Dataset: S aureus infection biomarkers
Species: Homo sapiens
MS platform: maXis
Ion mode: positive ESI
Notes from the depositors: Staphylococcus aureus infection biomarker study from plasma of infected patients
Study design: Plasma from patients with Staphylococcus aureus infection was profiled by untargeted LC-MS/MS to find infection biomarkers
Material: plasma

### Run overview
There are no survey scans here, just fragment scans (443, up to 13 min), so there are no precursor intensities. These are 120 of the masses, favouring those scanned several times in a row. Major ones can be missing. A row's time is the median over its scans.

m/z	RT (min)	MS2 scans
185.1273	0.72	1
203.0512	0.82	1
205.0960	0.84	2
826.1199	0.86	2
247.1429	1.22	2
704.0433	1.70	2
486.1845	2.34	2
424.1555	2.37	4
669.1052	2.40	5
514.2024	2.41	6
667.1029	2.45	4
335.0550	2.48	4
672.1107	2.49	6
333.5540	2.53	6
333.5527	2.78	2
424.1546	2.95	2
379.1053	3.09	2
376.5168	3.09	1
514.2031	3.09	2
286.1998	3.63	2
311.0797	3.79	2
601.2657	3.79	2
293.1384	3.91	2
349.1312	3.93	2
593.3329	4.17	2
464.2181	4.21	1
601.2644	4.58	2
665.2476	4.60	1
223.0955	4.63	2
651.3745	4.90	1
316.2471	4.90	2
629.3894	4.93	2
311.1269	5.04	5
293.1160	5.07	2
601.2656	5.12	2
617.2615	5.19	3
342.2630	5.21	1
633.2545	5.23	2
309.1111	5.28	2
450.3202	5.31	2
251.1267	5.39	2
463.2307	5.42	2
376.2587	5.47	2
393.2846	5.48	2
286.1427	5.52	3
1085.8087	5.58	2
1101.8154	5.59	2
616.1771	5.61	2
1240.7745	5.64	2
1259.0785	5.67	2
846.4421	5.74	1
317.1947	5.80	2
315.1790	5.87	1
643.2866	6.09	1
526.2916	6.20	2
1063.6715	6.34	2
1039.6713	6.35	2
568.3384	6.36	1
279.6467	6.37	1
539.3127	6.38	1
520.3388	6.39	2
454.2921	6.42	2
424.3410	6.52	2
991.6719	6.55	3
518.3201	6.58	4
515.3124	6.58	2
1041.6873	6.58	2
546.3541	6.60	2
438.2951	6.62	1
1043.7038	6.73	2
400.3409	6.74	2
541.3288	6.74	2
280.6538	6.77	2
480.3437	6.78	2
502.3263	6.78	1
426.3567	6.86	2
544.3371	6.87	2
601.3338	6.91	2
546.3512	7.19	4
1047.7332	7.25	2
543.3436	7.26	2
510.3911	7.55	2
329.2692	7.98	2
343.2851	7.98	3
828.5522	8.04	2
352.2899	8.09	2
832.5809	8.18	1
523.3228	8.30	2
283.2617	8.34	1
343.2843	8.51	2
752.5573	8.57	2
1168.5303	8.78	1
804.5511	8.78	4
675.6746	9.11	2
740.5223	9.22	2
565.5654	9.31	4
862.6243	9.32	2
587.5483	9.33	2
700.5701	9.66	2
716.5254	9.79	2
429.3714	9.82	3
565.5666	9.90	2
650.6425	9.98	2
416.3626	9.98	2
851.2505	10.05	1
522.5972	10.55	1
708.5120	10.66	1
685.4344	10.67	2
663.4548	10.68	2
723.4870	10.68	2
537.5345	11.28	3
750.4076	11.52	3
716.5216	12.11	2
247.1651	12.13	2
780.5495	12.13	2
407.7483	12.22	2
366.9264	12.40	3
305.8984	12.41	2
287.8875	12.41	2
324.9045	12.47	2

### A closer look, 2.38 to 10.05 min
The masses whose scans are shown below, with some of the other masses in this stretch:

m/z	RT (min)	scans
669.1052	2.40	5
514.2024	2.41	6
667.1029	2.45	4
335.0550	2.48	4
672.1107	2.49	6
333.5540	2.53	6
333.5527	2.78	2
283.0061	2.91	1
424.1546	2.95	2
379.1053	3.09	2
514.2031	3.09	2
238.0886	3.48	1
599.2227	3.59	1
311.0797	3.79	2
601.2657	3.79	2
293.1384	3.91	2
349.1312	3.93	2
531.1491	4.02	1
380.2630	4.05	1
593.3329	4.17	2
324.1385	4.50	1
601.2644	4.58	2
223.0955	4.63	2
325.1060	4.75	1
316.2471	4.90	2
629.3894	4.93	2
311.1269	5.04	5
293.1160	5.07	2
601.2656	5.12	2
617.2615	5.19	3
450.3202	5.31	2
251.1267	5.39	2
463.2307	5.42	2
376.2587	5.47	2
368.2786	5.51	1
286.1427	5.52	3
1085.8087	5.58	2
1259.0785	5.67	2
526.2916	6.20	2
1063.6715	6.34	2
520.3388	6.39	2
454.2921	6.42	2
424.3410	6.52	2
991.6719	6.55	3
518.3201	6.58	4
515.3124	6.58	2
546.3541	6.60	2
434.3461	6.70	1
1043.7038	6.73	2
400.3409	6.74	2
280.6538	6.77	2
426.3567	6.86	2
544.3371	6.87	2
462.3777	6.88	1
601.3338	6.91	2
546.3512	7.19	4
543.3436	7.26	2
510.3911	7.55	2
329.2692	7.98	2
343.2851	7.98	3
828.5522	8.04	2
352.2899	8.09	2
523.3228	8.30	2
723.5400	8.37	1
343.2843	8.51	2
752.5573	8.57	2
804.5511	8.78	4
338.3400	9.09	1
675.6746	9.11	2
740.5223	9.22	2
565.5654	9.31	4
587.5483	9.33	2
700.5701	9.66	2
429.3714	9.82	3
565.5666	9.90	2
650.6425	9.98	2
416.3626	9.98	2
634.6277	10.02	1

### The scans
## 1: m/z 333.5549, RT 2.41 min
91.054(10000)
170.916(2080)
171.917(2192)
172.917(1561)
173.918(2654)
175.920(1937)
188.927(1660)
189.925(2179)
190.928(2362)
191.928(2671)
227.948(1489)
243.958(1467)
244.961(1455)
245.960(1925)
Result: Reads as inorganic or metal-containing ion.

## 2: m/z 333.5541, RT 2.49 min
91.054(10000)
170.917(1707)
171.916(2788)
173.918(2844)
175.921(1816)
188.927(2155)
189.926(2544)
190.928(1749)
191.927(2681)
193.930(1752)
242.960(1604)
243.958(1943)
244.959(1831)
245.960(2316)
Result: Reads as inorganic or metal-containing ion.

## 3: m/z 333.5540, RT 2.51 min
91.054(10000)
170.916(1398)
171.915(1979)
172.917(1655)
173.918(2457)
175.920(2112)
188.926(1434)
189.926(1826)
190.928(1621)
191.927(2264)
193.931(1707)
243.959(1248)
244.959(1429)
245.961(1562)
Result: Reads as inorganic or metal-containing ion.

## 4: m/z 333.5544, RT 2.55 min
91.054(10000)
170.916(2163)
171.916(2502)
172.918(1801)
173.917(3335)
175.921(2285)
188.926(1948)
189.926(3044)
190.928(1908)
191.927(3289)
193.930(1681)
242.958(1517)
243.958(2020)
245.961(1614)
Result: Reads as inorganic or metal-containing ion.

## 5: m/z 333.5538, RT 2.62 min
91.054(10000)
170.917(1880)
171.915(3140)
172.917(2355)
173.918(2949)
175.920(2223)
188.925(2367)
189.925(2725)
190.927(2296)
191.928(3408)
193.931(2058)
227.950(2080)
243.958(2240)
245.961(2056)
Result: Reads as inorganic or metal-containing ion.

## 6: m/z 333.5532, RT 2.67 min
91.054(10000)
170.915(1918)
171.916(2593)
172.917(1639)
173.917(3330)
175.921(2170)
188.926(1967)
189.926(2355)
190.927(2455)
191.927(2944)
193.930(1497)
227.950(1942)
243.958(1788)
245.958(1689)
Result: Reads as inorganic or metal-containing ion.

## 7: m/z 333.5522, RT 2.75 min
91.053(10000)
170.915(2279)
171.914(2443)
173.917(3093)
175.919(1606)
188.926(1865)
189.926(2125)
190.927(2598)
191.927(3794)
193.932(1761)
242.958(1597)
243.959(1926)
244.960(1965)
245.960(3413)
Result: Reads as inorganic or metal-containing ion.

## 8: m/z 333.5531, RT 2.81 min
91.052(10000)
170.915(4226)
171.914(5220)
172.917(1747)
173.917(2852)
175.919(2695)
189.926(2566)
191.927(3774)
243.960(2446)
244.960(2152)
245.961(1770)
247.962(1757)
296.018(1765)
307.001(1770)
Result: Reads as inorganic or metal-containing ion.

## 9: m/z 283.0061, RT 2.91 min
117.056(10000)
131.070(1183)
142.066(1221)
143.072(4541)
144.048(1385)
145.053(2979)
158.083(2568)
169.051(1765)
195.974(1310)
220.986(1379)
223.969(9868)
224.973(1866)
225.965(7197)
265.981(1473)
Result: C11H12BrN2O2+; most likely C11H11BrN2O2 as [M+H]+. No structure assigned.
Assigned peaks: 117.056: C8H7N+• | 143.072: C10H9N+• | 158.083: C10H10N2+• | 169.051: C11H7NO+• | 195.974: C8H7BrN+ loss of C3H5NO2 | 223.969: C9H7BrNO+ loss of C2H5NO | 265.981: C11H9BrNO2+ loss of NH3
Chance of each structure for C11H11BrN2O2 [M+H]+: 5-Bromo-tryptophan, NC(Cc1c[nH]c2ccc(Br)cc12)C(=O)O: 0.46 | 2-amino-3-(6-bromo-1H-indol-3-yl)propanoic acid, NC(Cc1c[nH]c2cc(Br)ccc12)C(=O)O: 0.16 | not listed: 0.38

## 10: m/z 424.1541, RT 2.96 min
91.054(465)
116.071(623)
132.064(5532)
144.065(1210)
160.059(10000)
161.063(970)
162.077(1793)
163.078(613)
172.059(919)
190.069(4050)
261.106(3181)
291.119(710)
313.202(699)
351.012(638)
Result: C15H26N3O11+; most likely C15H25N3O11 as [M+H]+. No structure assigned.
Assigned peaks: 91.054: C7H7+ | 132.064: C5H10NO3+ | 144.065: C6H10NO3+ | 160.059: C6H10NO4+ | 162.077: C9H10N2O+• | 172.059: C7H10NO4+ | 190.069: C7H12NO5+ | 261.106: C10H17N2O6+
Chance of each structure for C15H25N3O11 [M+H]+: O=C(O)CN(CCN(CC(=O)O)CC(=O)O)CCN(CC(=O)O)C(CO)C(=O)O (in silico): 0.11 | O=C(O)CN(CCN(CC(=O)O)CC(CO)N(CC(=O)O)CC(=O)O)CC(=O)O: 0.07 | O=C(O)CN(CCN(CC(=O)O)CC(=O)O)CCN(CC(=O)O)CC(O)C(=O)O (in silico): 0.07 | not listed: 0.75

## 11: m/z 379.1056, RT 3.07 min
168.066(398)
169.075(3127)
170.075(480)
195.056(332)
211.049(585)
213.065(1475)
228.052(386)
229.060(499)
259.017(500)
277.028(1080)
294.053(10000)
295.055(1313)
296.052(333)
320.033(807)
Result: C16H18N4O5S, seen as [M+H]+. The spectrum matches Torasemidecarboxylic acid, CC(C)NC(=O)NS(=O)(=O)c1cnccc1Nc1cccc(C(=O)O)c1 (MSI level 2).
Assigned peaks: 195.056: C9H11N2OS+ | 259.017: C12H7N2O3S+ | 277.028: C12H9N2O4S+ (*S(=O)(=O)c1cnccc1Nc1cccc(C(=O)O)c1) | 294.053: C12H12N3O4S+ (*NS(=O)(=O)c1cnccc1Nc1cccc(C(=O)O)c1) | 320.033: C13H10N3O5S+ (*C(=O)NS(=O)(=O)c1cnccc1Nc1cccc(C(=O)O)c1)

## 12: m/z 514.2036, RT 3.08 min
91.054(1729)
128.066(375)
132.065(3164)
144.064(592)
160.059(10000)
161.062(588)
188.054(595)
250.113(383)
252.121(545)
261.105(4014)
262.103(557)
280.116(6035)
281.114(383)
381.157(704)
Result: Likely O=C(O)CN(CCN(CC(=O)O)CC(=O)O)CCN(CC(=O)O)C(COCc1ccccc1)C(=O)O (C22H31N3O11, [M+H]+).
Assigned peaks: 91.054: C7H7+ benzyl/tropylium | 132.065: C5H10NO3+ | 144.064: C6H10NO3+ | 160.059: C6H10NO4+ (*CCN(CC(=O)O)CC(=O)O) | 188.054: C7H10NO5+ | 252.121: C13H18NO4+ | 261.105: C10H17N2O6+ (*CCN(CCN(CC(=O)O)CC(=O)O)CC(=O)O) | 262.103: C9H16N3O6+ | 280.116: C14H18NO5+ (*CCN(CC(=O)O)C(COCc1ccccc1)C(=O)O)
Chance of each structure for C22H31N3O11 [M+H]+: O=C(O)CN(CCN(CC(=O)O)CC(=O)O)CCN(CC(=O)O)C(COCc1ccccc1)C(=O)O: 0.73 | not listed: 0.27

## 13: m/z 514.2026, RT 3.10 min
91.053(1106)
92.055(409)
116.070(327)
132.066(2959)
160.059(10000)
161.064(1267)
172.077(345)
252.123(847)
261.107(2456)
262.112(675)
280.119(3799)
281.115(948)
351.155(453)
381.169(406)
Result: Likely O=C(O)CN(CCN(CC(=O)O)CC(=O)O)CCN(CC(=O)O)C(COCc1ccccc1)C(=O)O (C22H31N3O11, [M+H]+).
Assigned peaks: 91.053: C7H7+ benzyl/tropylium | 132.066: C5H10NO3+ | 160.059: C6H10NO4+ (*CCN(CC(=O)O)CC(=O)O) | 252.123: C13H18NO4+ | 261.107: C10H17N2O6+ (*CCN(CCN(CC(=O)O)CC(=O)O)CC(=O)O) | 280.119: C17H16N2O2+• | 281.115: C18H17O3+
Chance of each structure for C22H31N3O11 [M+H]+: O=C(O)CN(CCN(CC(=O)O)CC(=O)O)CCN(CC(=O)O)C(COCc1ccccc1)C(=O)O: 0.73 | not listed: 0.27

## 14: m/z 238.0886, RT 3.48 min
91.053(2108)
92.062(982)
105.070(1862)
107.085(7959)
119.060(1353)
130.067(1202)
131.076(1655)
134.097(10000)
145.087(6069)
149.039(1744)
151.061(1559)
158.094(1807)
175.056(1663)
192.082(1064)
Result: C12H16NO2S+; most likely C12H15NO2S as [M+H]+. No structure assigned. Likely class: Carboxylic acids and derivatives.
Assigned peaks: 91.053: C7H7+ | 105.070: C8H9+ | 107.085: C8H11+ | 130.067: C6H12NS+ | 145.087: C10H11N+• | 151.061: C8H9NO2+• | 158.094: C11H12N+ loss of CH4O2S | 175.056: C11H11S+ loss of CH5NO2 | 192.082: C11H14NS+ loss of CH2O2
Chance of each structure for C12H15NO2S [M+H]+: 2-(3,4-dimethylphenyl)-1,3-thiazolidine-4-carboxylic acid, Cc1ccc(C2NC(C(=O)O)CS2)cc1C: 0.16 | 2-(3,5-dimethylphenyl)-1,3-thiazolidine-4-carboxylic acid, Cc1cc(C)cc(C2NC(C(=O)O)CS2)c1: 0.16 | not listed: 0.68

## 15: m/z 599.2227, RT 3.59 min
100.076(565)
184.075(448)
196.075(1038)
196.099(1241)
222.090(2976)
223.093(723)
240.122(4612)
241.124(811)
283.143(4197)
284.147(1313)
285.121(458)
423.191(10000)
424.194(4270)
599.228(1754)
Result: C30H35N2O11+; most likely C30H34N2O11 as [M+H]+. No structure assigned.
Assigned peaks: 184.075: C12H10NO+ | 196.075: C13H10NO+ | 196.099: C13H12N2+• | 222.090: C15H12NO+ | 240.122: C12H18NO4+ | 283.143: C17H19N2O2+ | 285.121: C16H17N2O3+ | 423.191: C24H27N2O5+
Chance of each structure for C30H34N2O11 [M+H]+: COc1cc(OC2OC(C(=O)O)C(O)C(O)C2O)ccc1OCCNCC(O)COc1cccc2[nH]c3ccccc3c12 (in silico): 0.05 | COc1ccc(OC2OC(C(=O)O)C(O)C(O)C2O)cc1OCCNCC(O)COc1cccc2[nH]c3ccccc3c12 (in silico): 0.03 | COc1ccc(O)cc1OCCNCC(COc1cccc2[nH]c3ccccc3c12)OC1OC(C(=O)O)C(O)C(O)C1O (in silico): 0.03 | not listed: 0.89

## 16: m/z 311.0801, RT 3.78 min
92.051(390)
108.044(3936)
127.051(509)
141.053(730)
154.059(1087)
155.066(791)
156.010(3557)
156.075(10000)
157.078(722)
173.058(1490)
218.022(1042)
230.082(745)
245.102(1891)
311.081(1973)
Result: Likely Sulfadimethoxine, COc1cc(NS(=O)(=O)c2ccc(N)cc2)nc(OC)n1 (C12H14N4O4S, [M+H]+).
Assigned peaks: 108.044: C6H6NO+ | 127.051: C5H7N2O2+ | 156.010: C6H6NO2S+ (*S(=O)(=O)c1ccc(N)cc1) | 156.075: C6H10N3O2+ (*Nc1cc(OC)nc(OC)n1) | 173.058: C9H7N3O+• | 218.022: C6H8N3O4S+ (*S(=O)(=O)Nc1cc(OC)nc(OC)n1) | 245.102: C12H13N4O2+ loss of H2O2S | 311.081: C12H15N4O4S+ (precursor)
Chance of each structure for C12H14N4O4S [M+H]+: Sulfadimethoxine, COc1cc(NS(=O)(=O)c2ccc(N)cc2)nc(OC)n1: 0.78 | sulphamoprine, COc1cc(OC)nc(NS(=O)(=O)c2ccc(N)cc2)n1: 0.09 | Sulfadoxine, COc1ncnc(NS(=O)(=O)c2ccc(N)cc2)c1OC: 0.05 | not listed: 0.08

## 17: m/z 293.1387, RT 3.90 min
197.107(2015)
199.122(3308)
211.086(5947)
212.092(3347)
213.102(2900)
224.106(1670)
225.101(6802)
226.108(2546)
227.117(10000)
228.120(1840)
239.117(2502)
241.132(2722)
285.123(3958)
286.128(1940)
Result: Likely calcium adduct ion: CaC10H25N2O5+.

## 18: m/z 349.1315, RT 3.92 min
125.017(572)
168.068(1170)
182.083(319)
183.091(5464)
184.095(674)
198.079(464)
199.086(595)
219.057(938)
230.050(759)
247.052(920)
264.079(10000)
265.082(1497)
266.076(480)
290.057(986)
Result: Level 2: Torasemide | C16H20N4O3S | [M+H]+ | Cc1cccc(Nc2ccncc2S(=O)(=O)NC(=O)NC(C)C)c1.
Assigned peaks: 125.017: C5H5N2S+ | 168.068: C5H14NO3S+ | 182.083: C6H16NO3S+ | 219.057: C11H11N2OS+ | 247.052: C12H11N2O2S+ (*S(=O)(=O)c1cnccc1Nc1cccc(C)c1) | 264.079: C12H14N3O2S+ (*NS(=O)(=O)c1cnccc1Nc1cccc(C)c1) | 290.057: C13H12N3O3S+ (*C(=O)NS(=O)(=O)c1cnccc1Nc1cccc(C)c1)

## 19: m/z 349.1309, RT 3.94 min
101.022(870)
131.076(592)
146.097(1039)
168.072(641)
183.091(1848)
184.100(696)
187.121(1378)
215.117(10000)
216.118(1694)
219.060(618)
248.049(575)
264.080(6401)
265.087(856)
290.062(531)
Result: Likely Torasemide, Cc1cccc(Nc2ccncc2S(=O)(=O)NC(=O)NC(C)C)c1 (C16H20N4O3S, [M+H]+).
Assigned peaks: 101.022: C4H5O3+ | 183.091: C12H11N2+ (*c1cnccc1Nc1cccc(C)c1) | 187.121: C12H15N2+ | 215.117: C13H15N2O+ | 265.087: C14H17O3S+ loss of C2H4N4
Chance of each structure for C16H20N4O3S [M+H]+: Torasemide, Cc1cccc(Nc2ccncc2S(=O)(=O)NC(=O)NC(C)C)c1: 0.84 | 1-[[4-(3-methylanilino)-3-pyridinyl]sulfonyl]-3-propylurea, CCCNC(=O)NS(=O)(=O)c1cnccc1Nc1cccc(C)c1: 0.09 | not listed: 0.07

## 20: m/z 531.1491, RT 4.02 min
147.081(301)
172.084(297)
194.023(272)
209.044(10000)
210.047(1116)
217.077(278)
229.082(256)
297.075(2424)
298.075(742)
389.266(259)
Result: Best ion formula, uncertain: C26H27O12+.
Assigned peaks: 209.044: C10H9O5+ | 297.075: C17H13O5+

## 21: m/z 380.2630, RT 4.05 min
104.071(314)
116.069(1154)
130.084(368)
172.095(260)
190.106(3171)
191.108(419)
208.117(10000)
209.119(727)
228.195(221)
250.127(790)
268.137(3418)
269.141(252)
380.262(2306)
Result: Composition C18H38NO7+; not identified further.
Assigned peaks: 116.069: C5H10NO2+ | 190.106: C8H16NO4+ | 208.117: C8H18NO5+ | 250.127: C10H20NO6+ | 268.137: C10H22NO7+ | 380.262: C18H38NO7+ (precursor)

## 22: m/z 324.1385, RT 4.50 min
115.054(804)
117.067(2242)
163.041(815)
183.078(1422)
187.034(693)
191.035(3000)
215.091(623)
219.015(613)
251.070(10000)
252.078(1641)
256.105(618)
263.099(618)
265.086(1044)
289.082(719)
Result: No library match. Ranked ion formulas (unconfirmed): C23H18NO+ 0.34. Fragments with one fitting formula: 115.054 C9H7+.

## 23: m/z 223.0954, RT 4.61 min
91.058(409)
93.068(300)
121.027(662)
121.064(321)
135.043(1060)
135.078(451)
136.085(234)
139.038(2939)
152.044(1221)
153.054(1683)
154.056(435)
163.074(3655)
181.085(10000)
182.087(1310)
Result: Composition C12H15O4+; not identified further. Likely class: Fatty Acyls.
Assigned peaks: 121.027: C7H5O2+ | 135.043: C8H7O2+ loss of C4H8O2 | 139.038: C7H7O3+ loss of C5H8O | 153.054: C8H9O3+ loss of C4H6O | 163.074: C10H11O2+ loss of C2H4O2 | 181.085: C10H13O3+ loss of C2H2O

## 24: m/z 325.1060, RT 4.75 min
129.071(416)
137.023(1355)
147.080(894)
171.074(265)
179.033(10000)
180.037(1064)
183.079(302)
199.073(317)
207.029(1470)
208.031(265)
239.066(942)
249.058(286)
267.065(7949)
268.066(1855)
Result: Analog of Warfarin (CC(=O)CC(c1ccccc1)c1c(O)oc2ccccc2c1=O); mass difference +15.9949, +O. Formula C19H16O5, [M+H]+. Reads as an extra oxygen (hydroxylated or oxidized form). The scaffold is a hypothesis.
Assigned peaks: 137.023: C7H5O3+ | 147.080: C10H11O+ | 179.033: C9H7O4+ | 183.079: C13H11O+ | 199.073: C13H11O2+ | 207.029: C10H7O5+ | 267.065: C16H11O4+ loss of C3H6O

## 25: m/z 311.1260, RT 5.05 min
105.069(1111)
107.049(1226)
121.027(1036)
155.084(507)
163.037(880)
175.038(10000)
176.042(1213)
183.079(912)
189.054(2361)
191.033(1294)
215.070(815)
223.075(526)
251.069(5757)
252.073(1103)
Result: Composition C19H19O4+; not identified further. Likely class: Coumarins and derivatives.
Assigned peaks: 105.069: C8H9+ | 107.049: C7H7O+ | 121.027: C7H5O2+ | 155.084: C12H11+ | 163.037: C9H7O3+ | 175.038: C10H7O3+ | 183.079: C13H11O+ | 189.054: C11H9O3+ | 191.033: C10H7O4+ | 215.070: C13H11O3+ loss of C6H8O | 223.075: C15H11O2+ loss of C4H8O2 | 251.069: C16H11O3+ loss of C3H8O

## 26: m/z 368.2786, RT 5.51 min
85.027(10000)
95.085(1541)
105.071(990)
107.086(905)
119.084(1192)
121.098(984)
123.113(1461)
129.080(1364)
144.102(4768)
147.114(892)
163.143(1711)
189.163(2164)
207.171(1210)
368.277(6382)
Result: Composition C21H38NO4+; not identified further.
Assigned peaks: 85.027: C4H5O2+ | 95.085: C7H11+ | 107.086: C8H11+ | 119.084: C9H11+ | 144.102: C7H14NO2+ | 189.163: C14H21+ | 368.277: C21H38NO4+ (precursor)

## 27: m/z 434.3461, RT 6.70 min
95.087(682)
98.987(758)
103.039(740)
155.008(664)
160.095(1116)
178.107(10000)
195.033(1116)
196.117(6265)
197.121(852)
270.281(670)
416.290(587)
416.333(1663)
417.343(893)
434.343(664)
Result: [M+H]+ of C23H47NO6; a weak lead is CCCCCCCCCCCCCCCC(=O)N(C)CC(O)C(O)C(O)C(O)CO or something close to it.
Assigned peaks: 103.039: C4H7O3+ | 160.095: C7H14NO3+ | 178.107: C7H16NO4+ | 196.117: C7H18NO5+ | 416.333: C23H46NO5+ loss of H2O | 434.343: C23H48NO6+ (precursor)

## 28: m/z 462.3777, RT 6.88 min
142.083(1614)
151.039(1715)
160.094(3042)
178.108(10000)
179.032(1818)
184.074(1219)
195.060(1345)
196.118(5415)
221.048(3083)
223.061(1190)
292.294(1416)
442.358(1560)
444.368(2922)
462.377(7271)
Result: Best ion formula, uncertain: C25H52NO6+.

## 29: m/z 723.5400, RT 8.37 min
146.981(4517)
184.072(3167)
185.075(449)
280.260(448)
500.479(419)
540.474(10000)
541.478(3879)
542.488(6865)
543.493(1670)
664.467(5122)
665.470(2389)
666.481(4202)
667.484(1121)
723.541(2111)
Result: C39H77N2NaO6P+; most likely C39H77N2O6P as [M+Na]+. No structure assigned.
Assigned peaks: 146.981: C2H5NaO4P+ | 280.260: C16H35NNaO+ | 664.467: C36H68NNaO6P+ loss of C3H9N | 666.481: C36H70NNaO6P+ loss of C3H7N | 723.541: C39H77N2NaO6P+ (precursor)

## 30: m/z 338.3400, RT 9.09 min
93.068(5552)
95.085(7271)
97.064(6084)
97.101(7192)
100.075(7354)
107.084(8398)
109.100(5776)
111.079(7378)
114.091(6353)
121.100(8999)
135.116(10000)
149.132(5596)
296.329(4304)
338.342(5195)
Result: Composition C22H44NO+; not identified further.
Assigned peaks: 93.068: C7H9+ | 95.085: C7H11+ | 97.064: C6H9O+ | 97.101: C7H13+ | 100.075: C5H10NO+ | 107.084: C8H11+ | 109.100: C8H13+ | 111.079: C7H11O+ | 114.091: C6H12NO+ | 121.100: C9H13+ | 135.116: C10H15+ | 149.132: C11H17+ | 296.329: C20H42N+ loss of C2H2O | 338.342: C22H44NO+ (precursor)

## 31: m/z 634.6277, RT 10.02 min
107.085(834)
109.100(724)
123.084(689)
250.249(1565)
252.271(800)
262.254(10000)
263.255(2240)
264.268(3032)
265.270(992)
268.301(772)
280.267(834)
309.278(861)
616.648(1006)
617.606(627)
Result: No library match. No formula scored well. Fragments with one fitting formula: 109.100 C8H13+, 107.085 C8H11+.

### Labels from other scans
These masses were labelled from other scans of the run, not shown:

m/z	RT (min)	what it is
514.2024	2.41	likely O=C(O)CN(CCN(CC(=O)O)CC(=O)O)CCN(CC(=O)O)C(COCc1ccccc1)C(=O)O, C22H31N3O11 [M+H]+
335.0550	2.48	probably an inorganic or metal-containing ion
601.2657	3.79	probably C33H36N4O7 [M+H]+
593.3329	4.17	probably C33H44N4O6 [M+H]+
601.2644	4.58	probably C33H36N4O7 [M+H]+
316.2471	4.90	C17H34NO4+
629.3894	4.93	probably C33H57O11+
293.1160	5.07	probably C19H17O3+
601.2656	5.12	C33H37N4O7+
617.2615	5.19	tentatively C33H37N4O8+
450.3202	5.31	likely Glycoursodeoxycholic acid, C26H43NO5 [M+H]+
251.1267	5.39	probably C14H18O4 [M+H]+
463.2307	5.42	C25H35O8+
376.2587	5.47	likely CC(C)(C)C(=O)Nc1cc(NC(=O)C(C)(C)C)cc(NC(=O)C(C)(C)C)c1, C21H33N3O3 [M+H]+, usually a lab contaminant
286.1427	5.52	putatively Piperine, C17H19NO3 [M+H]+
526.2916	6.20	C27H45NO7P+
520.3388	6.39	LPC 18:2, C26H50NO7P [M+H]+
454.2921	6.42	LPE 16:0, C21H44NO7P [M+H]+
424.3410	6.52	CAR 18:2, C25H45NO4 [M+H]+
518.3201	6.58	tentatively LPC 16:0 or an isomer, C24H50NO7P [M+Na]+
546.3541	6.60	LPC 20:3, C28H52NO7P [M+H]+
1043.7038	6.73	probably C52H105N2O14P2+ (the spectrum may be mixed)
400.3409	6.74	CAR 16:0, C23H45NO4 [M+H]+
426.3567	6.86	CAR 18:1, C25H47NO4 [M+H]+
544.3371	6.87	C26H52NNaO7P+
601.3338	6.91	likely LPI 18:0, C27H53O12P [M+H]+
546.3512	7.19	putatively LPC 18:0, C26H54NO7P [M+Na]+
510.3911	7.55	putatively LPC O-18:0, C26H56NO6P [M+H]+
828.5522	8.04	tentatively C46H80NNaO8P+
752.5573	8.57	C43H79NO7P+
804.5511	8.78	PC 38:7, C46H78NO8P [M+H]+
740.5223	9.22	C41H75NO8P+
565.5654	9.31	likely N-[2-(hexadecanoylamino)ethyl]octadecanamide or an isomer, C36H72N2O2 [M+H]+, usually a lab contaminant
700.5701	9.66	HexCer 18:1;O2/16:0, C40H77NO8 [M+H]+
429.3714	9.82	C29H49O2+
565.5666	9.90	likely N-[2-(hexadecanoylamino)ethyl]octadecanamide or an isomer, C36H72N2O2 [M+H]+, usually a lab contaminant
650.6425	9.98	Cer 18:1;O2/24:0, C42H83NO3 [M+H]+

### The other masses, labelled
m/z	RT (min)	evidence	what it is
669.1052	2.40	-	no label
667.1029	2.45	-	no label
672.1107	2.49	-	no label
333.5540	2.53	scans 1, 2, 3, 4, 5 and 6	probably an inorganic or metal-containing ion
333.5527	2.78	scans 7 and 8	probably an inorganic or metal-containing ion
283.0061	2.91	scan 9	probably C11H11BrN2O2 [M+H]+
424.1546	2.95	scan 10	probably C15H25N3O11 [M+H]+
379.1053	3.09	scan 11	putatively Torasemidecarboxylic acid, C16H18N4O5S [M+H]+
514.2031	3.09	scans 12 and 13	likely O=C(O)CN(CCN(CC(=O)O)CC(=O)O)CCN(CC(=O)O)C(COCc1ccccc1)C(=O)O, C22H31N3O11 [M+H]+
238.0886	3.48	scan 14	probably C12H15NO2S [M+H]+
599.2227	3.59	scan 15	probably C30H34N2O11 [M+H]+
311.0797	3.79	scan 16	likely Sulfadimethoxine, C12H14N4O4S [M+H]+, often an added standard
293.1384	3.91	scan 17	probably a calcium adduct ion
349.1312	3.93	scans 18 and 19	putatively Torasemide, C16H20N4O3S [M+H]+
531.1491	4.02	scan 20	tentatively C26H27O12+
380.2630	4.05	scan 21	C18H38NO7+
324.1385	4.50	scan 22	no label
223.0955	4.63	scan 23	C12H15O4+
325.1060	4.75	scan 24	probably C19H16O5 [M+H]+
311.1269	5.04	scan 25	C19H19O4+
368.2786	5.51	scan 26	C21H38NO4+
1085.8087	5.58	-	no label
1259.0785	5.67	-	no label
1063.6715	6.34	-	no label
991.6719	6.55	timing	probably [2M+H]+ of the molecule that gives 518.3201 (tentatively LPC 16:0 or an isomer)
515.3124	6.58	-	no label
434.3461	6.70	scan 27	tentatively CCCCCCCCCCCCCCCC(=O)N(C)CC(O)C(O)C(O)C(O)CO or an isomer, C23H47NO6 [M+H]+, usually a lab contaminant
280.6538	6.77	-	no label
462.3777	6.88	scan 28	tentatively C25H52NO6+
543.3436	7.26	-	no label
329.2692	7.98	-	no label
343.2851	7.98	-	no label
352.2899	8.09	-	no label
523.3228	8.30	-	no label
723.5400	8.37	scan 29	probably C39H77N2O6P [M+Na]+
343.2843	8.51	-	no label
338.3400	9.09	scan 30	C22H44NO+
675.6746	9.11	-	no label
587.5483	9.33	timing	probably [M+Na]+ of the molecule that gives 565.5654 (likely N-[2-(hexadecanoylamino)ethyl]octadecanamide or an isomer), usually a lab contaminant
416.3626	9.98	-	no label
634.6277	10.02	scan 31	no label

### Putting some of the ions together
- At 6.58 min, 2 masses probably come from one molecule, tentatively LPC 16:0 or an isomer (C24H50NO7P): 518.3201 [M+Na]+ and 991.6719 [2M+H]+.
- At 9.31 min, 2 masses probably come from one molecule, likely N-[2-(hexadecanoylamino)ethyl]octadecanamide or an isomer (C36H72N2O2), usually a lab contaminant: 565.5654 [M+H]+ and 587.5483 [M+Na]+.